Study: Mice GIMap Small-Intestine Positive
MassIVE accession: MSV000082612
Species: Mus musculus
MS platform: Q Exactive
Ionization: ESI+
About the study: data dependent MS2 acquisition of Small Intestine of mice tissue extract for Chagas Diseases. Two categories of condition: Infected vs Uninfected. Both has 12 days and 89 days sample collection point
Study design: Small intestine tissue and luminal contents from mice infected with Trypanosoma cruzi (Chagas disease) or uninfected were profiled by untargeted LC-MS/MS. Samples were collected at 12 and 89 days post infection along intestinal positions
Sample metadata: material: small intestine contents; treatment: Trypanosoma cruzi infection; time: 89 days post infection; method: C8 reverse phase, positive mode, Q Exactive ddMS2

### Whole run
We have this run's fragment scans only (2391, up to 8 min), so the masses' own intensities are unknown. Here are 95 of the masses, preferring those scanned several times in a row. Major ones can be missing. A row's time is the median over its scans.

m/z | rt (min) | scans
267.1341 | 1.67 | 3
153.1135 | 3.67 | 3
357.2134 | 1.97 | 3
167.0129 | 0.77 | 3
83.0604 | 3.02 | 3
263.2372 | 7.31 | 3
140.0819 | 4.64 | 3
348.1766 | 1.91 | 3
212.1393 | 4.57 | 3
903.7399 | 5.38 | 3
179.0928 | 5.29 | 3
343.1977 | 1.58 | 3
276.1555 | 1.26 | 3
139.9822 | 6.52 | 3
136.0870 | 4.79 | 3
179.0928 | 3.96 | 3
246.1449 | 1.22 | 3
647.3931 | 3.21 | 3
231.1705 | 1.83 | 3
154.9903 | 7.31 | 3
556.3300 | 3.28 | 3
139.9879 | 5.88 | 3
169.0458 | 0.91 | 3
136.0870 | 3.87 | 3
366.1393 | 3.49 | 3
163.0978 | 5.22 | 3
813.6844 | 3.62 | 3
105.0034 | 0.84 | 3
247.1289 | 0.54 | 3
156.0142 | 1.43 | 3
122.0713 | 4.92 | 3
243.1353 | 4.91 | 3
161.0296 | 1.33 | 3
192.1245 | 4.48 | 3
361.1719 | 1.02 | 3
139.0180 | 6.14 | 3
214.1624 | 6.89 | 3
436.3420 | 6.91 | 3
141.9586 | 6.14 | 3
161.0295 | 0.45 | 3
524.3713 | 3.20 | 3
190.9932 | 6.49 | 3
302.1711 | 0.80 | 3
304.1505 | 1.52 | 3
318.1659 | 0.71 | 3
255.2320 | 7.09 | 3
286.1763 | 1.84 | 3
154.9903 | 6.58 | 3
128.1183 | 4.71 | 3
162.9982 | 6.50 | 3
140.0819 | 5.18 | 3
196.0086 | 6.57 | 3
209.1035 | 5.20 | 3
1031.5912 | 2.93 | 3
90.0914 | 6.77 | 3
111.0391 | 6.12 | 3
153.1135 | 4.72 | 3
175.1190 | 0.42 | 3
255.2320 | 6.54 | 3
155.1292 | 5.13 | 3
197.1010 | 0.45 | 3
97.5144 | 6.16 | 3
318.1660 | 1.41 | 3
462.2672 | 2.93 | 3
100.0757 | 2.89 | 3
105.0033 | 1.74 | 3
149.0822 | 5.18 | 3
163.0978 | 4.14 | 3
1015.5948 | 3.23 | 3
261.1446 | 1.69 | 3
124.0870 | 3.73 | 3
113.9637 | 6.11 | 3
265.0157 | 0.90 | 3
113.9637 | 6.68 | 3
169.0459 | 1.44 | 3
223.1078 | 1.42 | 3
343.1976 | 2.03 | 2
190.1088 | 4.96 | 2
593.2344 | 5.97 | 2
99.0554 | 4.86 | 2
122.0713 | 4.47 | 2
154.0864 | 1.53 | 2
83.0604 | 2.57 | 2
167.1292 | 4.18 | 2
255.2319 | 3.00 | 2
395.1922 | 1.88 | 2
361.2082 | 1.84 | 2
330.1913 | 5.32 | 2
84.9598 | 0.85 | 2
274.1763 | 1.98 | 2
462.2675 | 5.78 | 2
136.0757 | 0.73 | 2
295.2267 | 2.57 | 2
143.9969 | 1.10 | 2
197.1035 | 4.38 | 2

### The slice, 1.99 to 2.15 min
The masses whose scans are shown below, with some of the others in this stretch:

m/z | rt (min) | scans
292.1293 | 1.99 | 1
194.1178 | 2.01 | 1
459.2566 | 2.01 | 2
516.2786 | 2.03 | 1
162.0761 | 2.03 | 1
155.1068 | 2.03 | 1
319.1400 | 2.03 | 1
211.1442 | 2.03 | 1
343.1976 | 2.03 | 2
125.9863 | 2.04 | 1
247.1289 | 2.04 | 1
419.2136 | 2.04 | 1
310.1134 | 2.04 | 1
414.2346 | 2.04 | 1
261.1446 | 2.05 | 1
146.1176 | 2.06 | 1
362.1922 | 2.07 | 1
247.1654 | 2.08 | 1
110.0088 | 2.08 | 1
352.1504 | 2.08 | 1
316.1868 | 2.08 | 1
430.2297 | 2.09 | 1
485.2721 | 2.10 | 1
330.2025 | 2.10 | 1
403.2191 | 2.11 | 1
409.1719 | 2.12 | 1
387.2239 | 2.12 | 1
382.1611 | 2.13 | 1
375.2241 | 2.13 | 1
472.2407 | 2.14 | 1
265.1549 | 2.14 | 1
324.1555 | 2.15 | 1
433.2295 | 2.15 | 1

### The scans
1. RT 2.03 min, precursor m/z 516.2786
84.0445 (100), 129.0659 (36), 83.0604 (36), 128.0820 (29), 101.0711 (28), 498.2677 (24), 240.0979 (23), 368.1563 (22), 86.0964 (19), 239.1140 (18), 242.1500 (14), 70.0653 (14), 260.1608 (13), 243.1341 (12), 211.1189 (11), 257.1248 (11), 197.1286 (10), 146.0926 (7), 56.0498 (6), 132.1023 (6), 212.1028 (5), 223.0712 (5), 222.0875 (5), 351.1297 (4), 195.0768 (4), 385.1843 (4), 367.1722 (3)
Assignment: Likely formula C21H37N7O8 ([M+H]+, ion C21H38N7O8+). Confidence 0.96. Likely class: Polypeptides.
Peaks:
498.2677 C21H36N7O7+ (loss of H2O)
368.1563 C15H22N5O6+
260.1608 C11H22N3O4+
257.1248 C10H17N4O4+
243.1341 C11H19N2O4+
242.1500 C11H20N3O3+
240.0979 C10H14N3O4+
239.1140 C10H15N4O3+
223.0712 C10H11N2O4+
222.0875 C10H12N3O3+
212.1028 C9H14N3O3+
211.1189 C9H15N4O2+
197.1286 C10H17N2O2+
146.0926 C5H12N3O2+
132.1023 C6H14NO2+
129.0659 C5H9N2O2+
128.0820 C5H10N3O+
101.0711 C4H9N2O+
86.0964 C5H12N+
84.0445 C4H6NO+
83.0604 C4H7N2+
70.0653 C4H8N+
56.0498 C3H6N+
Chance of each structure for C21H37N7O8 [M+H]+:
CC(C)CC(NC(=O)C(CCC(N)=O)NC(=O)C(CCC(N)=O)NC(=O)C(N)CCC(N)=O)C(=O)O (in silico): 7%
CCC(C)C(NC(=O)C(CCC(N)=O)NC(=O)C(CCC(N)=O)NC(=O)C(N)CCC(N)=O)C(=O)O (in silico): 5%
something else: 88%

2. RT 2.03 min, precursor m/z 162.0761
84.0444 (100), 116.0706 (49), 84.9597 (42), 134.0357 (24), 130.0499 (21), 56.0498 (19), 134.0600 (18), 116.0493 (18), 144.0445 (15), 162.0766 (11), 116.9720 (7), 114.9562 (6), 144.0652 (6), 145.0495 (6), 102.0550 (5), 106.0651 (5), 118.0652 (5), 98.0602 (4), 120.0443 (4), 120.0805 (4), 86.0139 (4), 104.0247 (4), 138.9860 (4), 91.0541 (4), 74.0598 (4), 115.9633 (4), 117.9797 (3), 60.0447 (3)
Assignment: [M+H]+ of C6H11NO4; best candidate, uncertain: Glutamic acid gamma methyl ester, COC(=O)CCC(N)C(=O)O. Confidence 0.66. Likely class: Carboxylic acids and derivatives.
Peaks:
162.0766 precursor
144.0652 C6H10NO3+ (loss of H2O)
130.0499 C5H8NO3+ (loss of CH4O)
116.0706 C5H10NO2+ (loss of CH2O2)
102.0550 C4H8NO2+ (loss of C2H4O2)
98.0602 C5H8NO+ (loss of CH2O2 + H2O)
84.0444 C4H6NO+ (loss of C2H6O3)
56.0498 C3H6N+
Chance of each structure for C6H11NO4 [M+H]+:
Glutamic acid gamma methyl ester, COC(=O)CCC(N)C(=O)O: 66%
something else: 34%

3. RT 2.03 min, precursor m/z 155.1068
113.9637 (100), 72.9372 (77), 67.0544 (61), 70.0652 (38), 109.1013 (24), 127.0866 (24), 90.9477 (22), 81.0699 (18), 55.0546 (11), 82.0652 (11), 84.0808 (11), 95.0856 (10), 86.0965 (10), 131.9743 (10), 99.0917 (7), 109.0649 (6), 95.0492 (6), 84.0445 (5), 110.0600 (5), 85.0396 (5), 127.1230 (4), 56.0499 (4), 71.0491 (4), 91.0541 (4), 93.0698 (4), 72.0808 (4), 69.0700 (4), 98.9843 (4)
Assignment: Mass differences fit CH2O2 to 109.1013, C2H4O2 to 95.0856. Fragments with one fitting formula: 127.0866 C6H11N2O+, 110.0600 C6H8NO+, 109.1013 C8H13+, 109.0649 C7H9O+, 99.0917 C5H11N2+, 95.0856 C7H11+, 95.0492 C6H7O+, 86.0965 C5H12N+, 84.0808 C5H10N+, 84.0445 C4H6NO+, 82.0652 C5H8N+, 81.0699 C6H9+, 67.0544 C5H7+, 55.0546 C4H7+. Formula: undetermined. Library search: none.

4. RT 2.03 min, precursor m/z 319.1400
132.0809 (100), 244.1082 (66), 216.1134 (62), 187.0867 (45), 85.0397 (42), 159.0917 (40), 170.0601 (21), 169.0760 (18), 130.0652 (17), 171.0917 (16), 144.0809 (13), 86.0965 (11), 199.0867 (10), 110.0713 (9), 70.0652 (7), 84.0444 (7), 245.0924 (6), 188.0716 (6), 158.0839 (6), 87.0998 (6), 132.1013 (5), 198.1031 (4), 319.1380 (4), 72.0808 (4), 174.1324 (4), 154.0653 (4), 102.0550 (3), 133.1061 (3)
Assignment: Likely NCC(=O)NC(Cc1c[nH]c2ccccc12)C(=O)NCC(=O)O or a close isomer (C15H18N4O4, [M+H]+). Confidence 0.71.
Peaks:
319.1380 precursor
245.0924 C13H13N2O3+ (loss of C2H6N2O)
244.1082 C13H14N3O2+ (loss of C2H5NO2)
216.1134 C12H14N3O+
199.0867 C12H11N2O+
198.1031 C12H12N3+
188.0716 C11H10NO2+
187.0867 C11H11N2O+
171.0917 C11H11N2+
170.0601 C11H8NO+
169.0760 C11H9N2+
159.0917 C10H11N2+
144.0809 C10H10N+
132.1013 C6H14NO2+
132.0809 C9H10N+
130.0652 C9H8N+
110.0713 C5H8N3+
86.0965 C5H12N+
85.0397 C3H5N2O+
84.0444 C4H6NO+
72.0808 C4H10N+
70.0652 C4H8N+

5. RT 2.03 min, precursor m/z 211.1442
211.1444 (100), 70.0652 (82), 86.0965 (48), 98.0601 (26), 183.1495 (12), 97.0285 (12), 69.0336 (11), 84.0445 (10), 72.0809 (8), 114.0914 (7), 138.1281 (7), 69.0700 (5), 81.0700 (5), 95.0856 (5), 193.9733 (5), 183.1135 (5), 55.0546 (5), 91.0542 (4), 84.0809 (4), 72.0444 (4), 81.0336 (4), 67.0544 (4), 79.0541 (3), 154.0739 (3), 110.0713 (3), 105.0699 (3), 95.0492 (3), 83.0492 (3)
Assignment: Level 3: C11H18N2O2 | [M+H]+ | Cyclo(proline-leucine) or isomer | CC(C)CC1NC(=O)C2CCCN2C1=O. Compound class: Organic acids and derivatives > Carboxylic acids and derivatives.
Peaks:
211.1444 precursor
183.1495 C10H19N2O+ (loss of CO)
138.1281 C9H16N+ (loss of C2H3NO2)
114.0914 C6H12NO+ (loss of C5H7NO)
98.0601 C5H8NO+
86.0965 C5H12N+
72.0444 C3H6NO+
70.0652 C4H8N+

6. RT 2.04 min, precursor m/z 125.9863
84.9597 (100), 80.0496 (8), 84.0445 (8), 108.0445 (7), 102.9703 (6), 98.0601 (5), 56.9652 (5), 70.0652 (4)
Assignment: Probably not a sample metabolite as such: calcium adduct ion, CaC3H4NO2+. Confidence 0.65.

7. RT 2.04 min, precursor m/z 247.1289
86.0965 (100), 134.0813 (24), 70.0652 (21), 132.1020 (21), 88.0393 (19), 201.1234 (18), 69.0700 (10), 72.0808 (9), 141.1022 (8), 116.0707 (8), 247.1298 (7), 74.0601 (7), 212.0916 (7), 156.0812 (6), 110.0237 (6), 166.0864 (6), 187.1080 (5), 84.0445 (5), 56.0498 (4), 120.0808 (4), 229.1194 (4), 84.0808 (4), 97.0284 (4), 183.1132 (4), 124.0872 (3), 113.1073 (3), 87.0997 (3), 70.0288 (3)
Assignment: Ion formula C10H19N2O5+; adduct and structure open. Confidence 1.00. Likely class: Carboxylic acids and derivatives.
Peaks:
247.1298 precursor
212.0916 C10H14NO4+ (loss of H2O + NH3)
201.1234 C9H17N2O3+ (loss of CH2O2)
187.1080 C8H15N2O3+ (loss of C2H4O2)
166.0864 C9H12NO2+
141.1022 C7H13N2O+
134.0813 C5H12NO3+
132.1020 C6H14NO2+
120.0808 C8H10N+
116.0707 C5H10NO2+
110.0237 C5H4NO2+
88.0393 C3H6NO2+
86.0965 C5H12N+
84.0445 C4H6NO+
74.0601 C3H8NO+
72.0808 C4H10N+
70.0652 C4H8N+
69.0700 C5H9+
56.0498 C3H6N+

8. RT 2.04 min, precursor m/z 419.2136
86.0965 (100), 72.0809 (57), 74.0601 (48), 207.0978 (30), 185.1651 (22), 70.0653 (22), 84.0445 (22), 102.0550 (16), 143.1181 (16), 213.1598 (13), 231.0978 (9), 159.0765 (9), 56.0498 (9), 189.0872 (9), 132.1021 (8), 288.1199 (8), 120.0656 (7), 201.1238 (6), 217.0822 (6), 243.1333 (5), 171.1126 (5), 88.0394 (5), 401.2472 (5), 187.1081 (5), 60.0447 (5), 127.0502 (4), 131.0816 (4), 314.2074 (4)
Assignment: Likely formula C17H30N4O8 ([M+H]+, ion C17H31N4O8+). Confidence 0.96.
Peaks:
314.2074 C15H28N3O4+
288.1199 C11H18N3O6+
243.1333 C11H19N2O4+
231.0978 C9H15N2O5+
217.0822 C8H13N2O5+
213.1598 C11H21N2O2+
207.0978 C7H15N2O5+
201.1238 C9H17N2O3+
189.0872 C7H13N2O4+
187.1081 C8H15N2O3+
185.1651 C10H21N2O+
171.1126 C8H15N2O2+
159.0765 C6H11N2O3+
143.1181 C7H15N2O+
132.1021 C6H14NO2+
131.0816 C5H11N2O2+
127.0502 C5H7N2O2+
120.0656 C4H10NO3+
102.0550 C4H8NO2+
88.0394 C3H6NO2+
86.0965 C5H12N+
84.0445 C4H6NO+
74.0601 C3H8NO+
72.0809 C4H10N+
70.0653 C4H8N+
60.0447 C2H6NO+
56.0498 C3H6N+

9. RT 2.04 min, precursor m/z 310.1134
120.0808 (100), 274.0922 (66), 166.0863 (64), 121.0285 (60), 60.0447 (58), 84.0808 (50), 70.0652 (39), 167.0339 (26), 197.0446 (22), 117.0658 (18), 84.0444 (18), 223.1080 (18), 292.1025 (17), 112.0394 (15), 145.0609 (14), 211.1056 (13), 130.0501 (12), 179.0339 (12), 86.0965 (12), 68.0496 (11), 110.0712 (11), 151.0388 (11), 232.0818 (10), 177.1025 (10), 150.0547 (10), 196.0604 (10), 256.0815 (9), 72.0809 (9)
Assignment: Likely N-acetylneuraminate, CC(=O)NC1C(O)CC(O)(C(=O)O)OC1C(O)C(O)CO or a close isomer (C11H19NO9, [M+H]+). Confidence 0.82. Likely class: Organooxygen compounds.
Peaks:
292.1025 C11H18NO8+ (loss of H2O)
274.0922 C11H16NO7+ (loss of 2 H2O)
256.0815 C11H14NO6+ (loss of 3 H2O)
232.0818 C9H14NO6+ (loss of C2H6O3)
197.0446 C9H9O5+
196.0604 C9H10NO4+
179.0339 C9H7O4+
167.0339 C8H7O4+
166.0863 C9H12NO2+
151.0388 C8H7O3+
150.0547 C8H8NO2+
130.0501 C5H8NO3+
121.0285 C7H5O2+
120.0808 C8H10N+
112.0394 C5H6NO2+
86.0965 C5H12N+
84.0808 C5H10N+
84.0444 C4H6NO+
72.0809 C4H10N+
70.0652 C4H8N+
68.0496 C4H6N+
60.0447 C2H6NO+
Chance of each structure for C11H19NO9 [M+H]+:
N-acetylneuraminate, CC(=O)NC1C(O)CC(O)(C(=O)O)OC1C(O)C(O)CO: 44%
Aceneuramic acid, CC(=O)NC(C(O)CC(=O)C(=O)O)C(O)C(O)C(O)CO: 9%
CC(=O)NC(C(O)C(O)CO)C1OC(O)(C(=O)O)CC1O: 5%
something else: 42%

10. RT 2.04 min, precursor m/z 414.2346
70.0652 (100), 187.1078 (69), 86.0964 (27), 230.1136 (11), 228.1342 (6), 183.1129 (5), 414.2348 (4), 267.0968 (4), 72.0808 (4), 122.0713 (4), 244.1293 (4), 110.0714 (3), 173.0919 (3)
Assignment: Likely formula C18H31N5O6 ([M+H]+, ion C18H32N5O6+). Confidence 0.97. Likely class: Polypeptides.
Peaks:
414.2348 precursor
267.0968 C12H15N2O5+
230.1136 C9H16N3O4+
228.1342 C10H18N3O3+
187.1078 C8H15N2O3+
183.1129 C9H15N2O2+
86.0964 C5H12N+
72.0808 C4H10N+
70.0652 C4H8N+
Chance of each structure for C18H31N5O6 [M+H]+:
CC(C)CC(N)C(=O)NC(CC(N)=O)C(=O)N1CCCC1C(=O)NC(C)C(=O)O (in silico): 11%
CCC(C)C(N)C(=O)NC(CC(N)=O)C(=O)N1CCCC1C(=O)NC(C)C(=O)O (in silico): 5%
something else: 84%

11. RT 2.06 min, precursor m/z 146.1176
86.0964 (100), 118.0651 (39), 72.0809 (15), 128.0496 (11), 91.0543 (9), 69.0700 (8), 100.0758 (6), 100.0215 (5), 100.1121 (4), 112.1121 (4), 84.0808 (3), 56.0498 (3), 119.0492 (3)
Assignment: Ion formula C7H16NO2+; adduct and structure open. Confidence 1.00. Likely class: Carboxylic acids and derivatives.
Peaks:
100.1121 C6H14N+ (loss of CH2O2)
100.0758 C5H10NO+ (loss of C2H6O)
86.0964 C5H12N+ (loss of C2H4O2)
72.0809 C4H10N+ (loss of C3H6O2)
69.0700 C5H9+ (loss of C2H7NO2)

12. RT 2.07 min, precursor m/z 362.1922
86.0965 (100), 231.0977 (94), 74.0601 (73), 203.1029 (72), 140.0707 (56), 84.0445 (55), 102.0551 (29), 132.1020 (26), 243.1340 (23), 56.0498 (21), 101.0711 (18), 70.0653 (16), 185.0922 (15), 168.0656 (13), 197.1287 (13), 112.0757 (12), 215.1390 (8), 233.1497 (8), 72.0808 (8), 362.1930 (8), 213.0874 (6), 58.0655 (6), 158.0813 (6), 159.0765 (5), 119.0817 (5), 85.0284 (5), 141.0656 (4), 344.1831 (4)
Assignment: Likely formula C15H27N3O7 ([M+H]+, ion C15H28N3O7+). Confidence 1.00. Likely class: Polypeptides.
Peaks:
362.1930 precursor
243.1340 C11H19N2O4+
233.1497 C10H21N2O4+
231.0977 C9H15N2O5+
215.1390 C10H19N2O3+
213.0874 C9H13N2O4+
203.1029 C8H15N2O4+
197.1287 C10H17N2O2+
185.0922 C8H13N2O3+
168.0656 C8H10NO3+
159.0765 C6H11N2O3+
158.0813 C7H12NO3+
141.0656 C6H9N2O2+
140.0707 C7H10NO2+
132.1020 C6H14NO2+
119.0817 C4H11N2O2+
112.0757 C6H10NO+
102.0551 C4H8NO2+
101.0711 C4H9N2O+
86.0965 C5H12N+
85.0284 C4H5O2+
84.0445 C4H6NO+
74.0601 C3H8NO+
72.0808 C4H10N+
70.0653 C4H8N+
58.0655 C3H8N+
56.0498 C3H6N+
Chance of each structure for C15H27N3O7 [M+H]+:
Thr-Glu-Leu, CC(C)CC(NC(=O)C(CCC(=O)O)NC(=O)C(N)C(C)O)C(=O)O: 25%
Thr-Glu-Ile, CCC(C)C(NC(=O)C(CCC(=O)O)NC(=O)C(N)C(C)O)C(=O)O: 9%
something else: 66%

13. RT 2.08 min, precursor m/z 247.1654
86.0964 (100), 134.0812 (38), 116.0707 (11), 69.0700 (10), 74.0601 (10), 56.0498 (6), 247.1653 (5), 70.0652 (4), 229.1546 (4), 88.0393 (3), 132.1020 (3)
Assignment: Likely formula C11H22N2O4 ([M+H]+, ion C11H23N2O4+). Confidence 0.99. Likely class: Carboxylic acids and derivatives.
Peaks:
247.1653 precursor
134.0812 C5H12NO3+
116.0707 C5H10NO2+
86.0964 C5H12N+
74.0601 C3H8NO+
70.0652 C4H8N+
69.0700 C5H9+
56.0498 C3H6N+
Chance of each structure for C11H22N2O4 [M+H]+:
CCC(C)C(N)C(=O)NC(C(=O)OC)C(C)O (in silico): 10%
something else: 90%

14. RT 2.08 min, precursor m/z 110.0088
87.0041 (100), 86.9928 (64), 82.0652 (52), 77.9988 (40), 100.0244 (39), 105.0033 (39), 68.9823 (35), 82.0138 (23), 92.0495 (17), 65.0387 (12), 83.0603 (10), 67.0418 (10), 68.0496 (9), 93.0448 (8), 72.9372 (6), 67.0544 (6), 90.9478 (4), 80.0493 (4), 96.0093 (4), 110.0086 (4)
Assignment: Probably not a sample metabolite as such: magnesium adduct ion, MgC3H4NO2+. Confidence 0.83.

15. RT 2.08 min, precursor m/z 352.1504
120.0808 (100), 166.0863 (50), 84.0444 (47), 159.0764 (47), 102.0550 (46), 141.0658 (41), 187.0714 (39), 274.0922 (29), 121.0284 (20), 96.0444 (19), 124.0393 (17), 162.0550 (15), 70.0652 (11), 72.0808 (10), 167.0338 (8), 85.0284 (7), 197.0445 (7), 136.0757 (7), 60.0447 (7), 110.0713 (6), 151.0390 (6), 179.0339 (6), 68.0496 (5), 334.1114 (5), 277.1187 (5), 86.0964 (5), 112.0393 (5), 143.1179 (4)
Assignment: Tentatively Gly-Glu-Phe, NCC(=O)NC(CCC(=O)O)C(=O)NC(Cc1ccccc1)C(=O)O or a related isomer (C16H21N3O6, [M+H]+). Confidence 0.64. Likely class: Carboxylic acids and derivatives.
Peaks:
277.1187 C14H17N2O4+ (loss of C2H5NO2)
197.0445 C9H9O5+
187.0714 C7H11N2O4+
179.0339 C9H7O4+
167.0338 C8H7O4+
166.0863 C9H12NO2+
162.0550 C9H8NO2+
159.0764 C6H11N2O3+
151.0390 C8H7O3+
143.1179 C7H15N2O+
141.0658 C6H9N2O2+
136.0757 C8H10NO+
124.0393 C6H6NO2+
121.0284 C7H5O2+
120.0808 C8H10N+
112.0393 C5H6NO2+
110.0713 C5H8N3+
102.0550 C4H8NO2+
96.0444 C5H6NO+
86.0964 C5H12N+
85.0284 C4H5O2+
84.0444 C4H6NO+
72.0808 C4H10N+
70.0652 C4H8N+
68.0496 C4H6N+
60.0447 C2H6NO+

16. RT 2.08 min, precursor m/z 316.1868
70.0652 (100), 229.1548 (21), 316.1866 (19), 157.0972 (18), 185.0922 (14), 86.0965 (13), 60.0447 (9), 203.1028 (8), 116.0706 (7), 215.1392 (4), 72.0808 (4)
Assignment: Tentatively Ser-Pro-Ile, CCC(C)C(NC(=O)C1CCCN1C(=O)C(N)CO)C(=O)O or a related isomer (C14H25N3O5, [M+H]+). Confidence 0.55.
Peaks:
316.1866 precursor
229.1548 C11H21N2O3+ (loss of C3H5NO2)
215.1392 C10H19N2O3+
203.1028 C8H15N2O4+
185.0922 C8H13N2O3+
157.0972 C7H13N2O2+
116.0706 C5H10NO2+
86.0965 C5H12N+
70.0652 C4H8N+
60.0447 C2H6NO+

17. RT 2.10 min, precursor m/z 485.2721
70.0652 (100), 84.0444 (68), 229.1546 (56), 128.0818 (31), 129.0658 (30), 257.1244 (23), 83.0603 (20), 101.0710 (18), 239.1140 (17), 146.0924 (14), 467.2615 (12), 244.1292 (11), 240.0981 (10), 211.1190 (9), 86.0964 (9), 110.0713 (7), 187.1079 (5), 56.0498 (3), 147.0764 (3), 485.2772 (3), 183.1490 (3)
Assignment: Likely formula C21H36N6O7 ([M+H]+, ion C21H37N6O7+). Confidence 0.99. Likely class: Polypeptides.
Peaks:
485.2772 precursor
467.2615 C21H35N6O6+ (loss of H2O)
257.1244 C10H17N4O4+
244.1292 C10H18N3O4+
240.0981 C10H14N3O4+
239.1140 C10H15N4O3+
229.1546 C11H21N2O3+
211.1190 C9H15N4O2+
187.1079 C8H15N2O3+
146.0924 C5H12N3O2+
129.0658 C5H9N2O2+
128.0818 C5H10N3O+
110.0713 C5H8N3+
101.0710 C4H9N2O+
86.0964 C5H12N+
84.0444 C4H6NO+
83.0603 C4H7N2+
70.0652 C4H8N+
Chance of each structure for C21H36N6O7 [M+H]+:
CCC(C)C(NC(=O)C1CCCN1C(=O)C(CCC(N)=O)NC(=O)C(N)CCC(N)=O)C(=O)O (in silico): 11%
CC(C)CC(NC(=O)C1CCCN1C(=O)C(CCC(N)=O)NC(=O)C(N)CCC(N)=O)C(=O)O (in silico): 6%
something else: 83%

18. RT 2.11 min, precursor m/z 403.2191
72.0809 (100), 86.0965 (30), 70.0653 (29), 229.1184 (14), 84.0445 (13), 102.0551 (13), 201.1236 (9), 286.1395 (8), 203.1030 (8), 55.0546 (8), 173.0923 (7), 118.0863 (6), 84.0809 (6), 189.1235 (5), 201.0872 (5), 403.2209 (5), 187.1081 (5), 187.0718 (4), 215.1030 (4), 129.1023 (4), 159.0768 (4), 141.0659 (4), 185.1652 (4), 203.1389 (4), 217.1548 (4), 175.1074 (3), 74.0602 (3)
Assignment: Likely formula C17H30N4O7 ([M+H]+, ion C17H31N4O7+). Confidence 0.95.
Peaks:
403.2209 precursor
286.1395 C12H20N3O5+
229.1184 C10H17N2O4+
215.1030 C9H15N2O4+
203.1030 C8H15N2O4+
201.1236 C9H17N2O3+
201.0872 C8H13N2O4+
189.1235 C8H17N2O3+
187.1081 C8H15N2O3+
187.0718 C7H11N2O4+
185.1652 C10H21N2O+
173.0923 C7H13N2O3+
159.0768 C6H11N2O3+
141.0659 C6H9N2O2+
129.1023 C6H13N2O+
118.0863 C5H12NO2+
102.0551 C4H8NO2+
86.0965 C5H12N+
84.0809 C5H10N+
84.0445 C4H6NO+
72.0809 C4H10N+
70.0653 C4H8N+
55.0546 C4H7+

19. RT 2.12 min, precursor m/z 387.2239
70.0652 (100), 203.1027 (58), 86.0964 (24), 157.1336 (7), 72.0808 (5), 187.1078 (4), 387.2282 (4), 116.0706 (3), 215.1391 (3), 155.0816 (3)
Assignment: Likely formula C17H30N4O6 ([M+H]+, ion C17H31N4O6+). Confidence 0.99. Likely class: Polypeptides.
Peaks:
387.2282 precursor
203.1027 C8H15N2O4+
187.1078 C8H15N2O3+
157.1336 C8H17N2O+
86.0964 C5H12N+
72.0808 C4H10N+
70.0652 C4H8N+

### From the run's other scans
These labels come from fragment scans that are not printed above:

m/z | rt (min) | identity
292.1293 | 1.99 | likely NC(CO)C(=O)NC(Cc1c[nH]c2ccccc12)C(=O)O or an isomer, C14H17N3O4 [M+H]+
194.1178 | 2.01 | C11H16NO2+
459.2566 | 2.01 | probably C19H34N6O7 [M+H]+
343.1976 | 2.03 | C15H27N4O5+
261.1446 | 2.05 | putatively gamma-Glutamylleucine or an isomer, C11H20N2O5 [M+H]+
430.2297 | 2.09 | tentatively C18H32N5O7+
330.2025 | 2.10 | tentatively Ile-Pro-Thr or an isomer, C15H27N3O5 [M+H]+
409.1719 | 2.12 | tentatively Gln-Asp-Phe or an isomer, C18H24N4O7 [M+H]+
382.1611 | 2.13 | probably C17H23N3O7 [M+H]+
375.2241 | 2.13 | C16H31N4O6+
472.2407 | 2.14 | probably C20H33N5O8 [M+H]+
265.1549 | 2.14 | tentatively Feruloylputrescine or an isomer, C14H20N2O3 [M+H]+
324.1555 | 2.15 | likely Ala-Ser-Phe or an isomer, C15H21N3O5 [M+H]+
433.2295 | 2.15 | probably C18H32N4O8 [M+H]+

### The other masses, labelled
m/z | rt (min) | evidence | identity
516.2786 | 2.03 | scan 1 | probably C21H37N7O8 [M+H]+
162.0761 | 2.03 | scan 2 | tentatively Glutamic acid gamma methyl ester, C6H11NO4 [M+H]+
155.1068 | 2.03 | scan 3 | no label
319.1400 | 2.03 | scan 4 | likely NCC(=O)NC(Cc1c[nH]c2ccccc12)C(=O)NCC(=O)O or an isomer, C15H18N4O4 [M+H]+
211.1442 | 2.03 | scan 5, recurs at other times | tentatively Cyclo(proline-leucine) or an isomer, C11H18N2O2 [M+H]+ (perhaps background, or a peak's tail)
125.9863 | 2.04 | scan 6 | probably a calcium adduct ion
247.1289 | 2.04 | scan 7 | C10H19N2O5+
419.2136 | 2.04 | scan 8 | probably C17H30N4O8 [M+H]+
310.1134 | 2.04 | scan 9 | likely N-acetylneuraminate or an isomer, C11H19NO9 [M+H]+
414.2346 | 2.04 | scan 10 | probably C18H31N5O6 [M+H]+
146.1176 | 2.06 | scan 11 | C7H16NO2+
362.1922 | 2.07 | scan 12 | probably C15H27N3O7 [M+H]+
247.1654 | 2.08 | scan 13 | probably C11H22N2O4 [M+H]+
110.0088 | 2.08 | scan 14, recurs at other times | probably a magnesium adduct ion (perhaps background, or a peak's tail)
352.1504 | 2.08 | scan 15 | tentatively Gly-Glu-Phe or an isomer, C16H21N3O6 [M+H]+
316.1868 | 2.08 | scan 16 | tentatively Ser-Pro-Ile or an isomer, C14H25N3O5 [M+H]+
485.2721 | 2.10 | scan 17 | probably C21H36N6O7 [M+H]+
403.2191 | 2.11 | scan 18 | probably C17H30N4O7 [M+H]+
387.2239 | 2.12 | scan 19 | probably C17H30N4O6 [M+H]+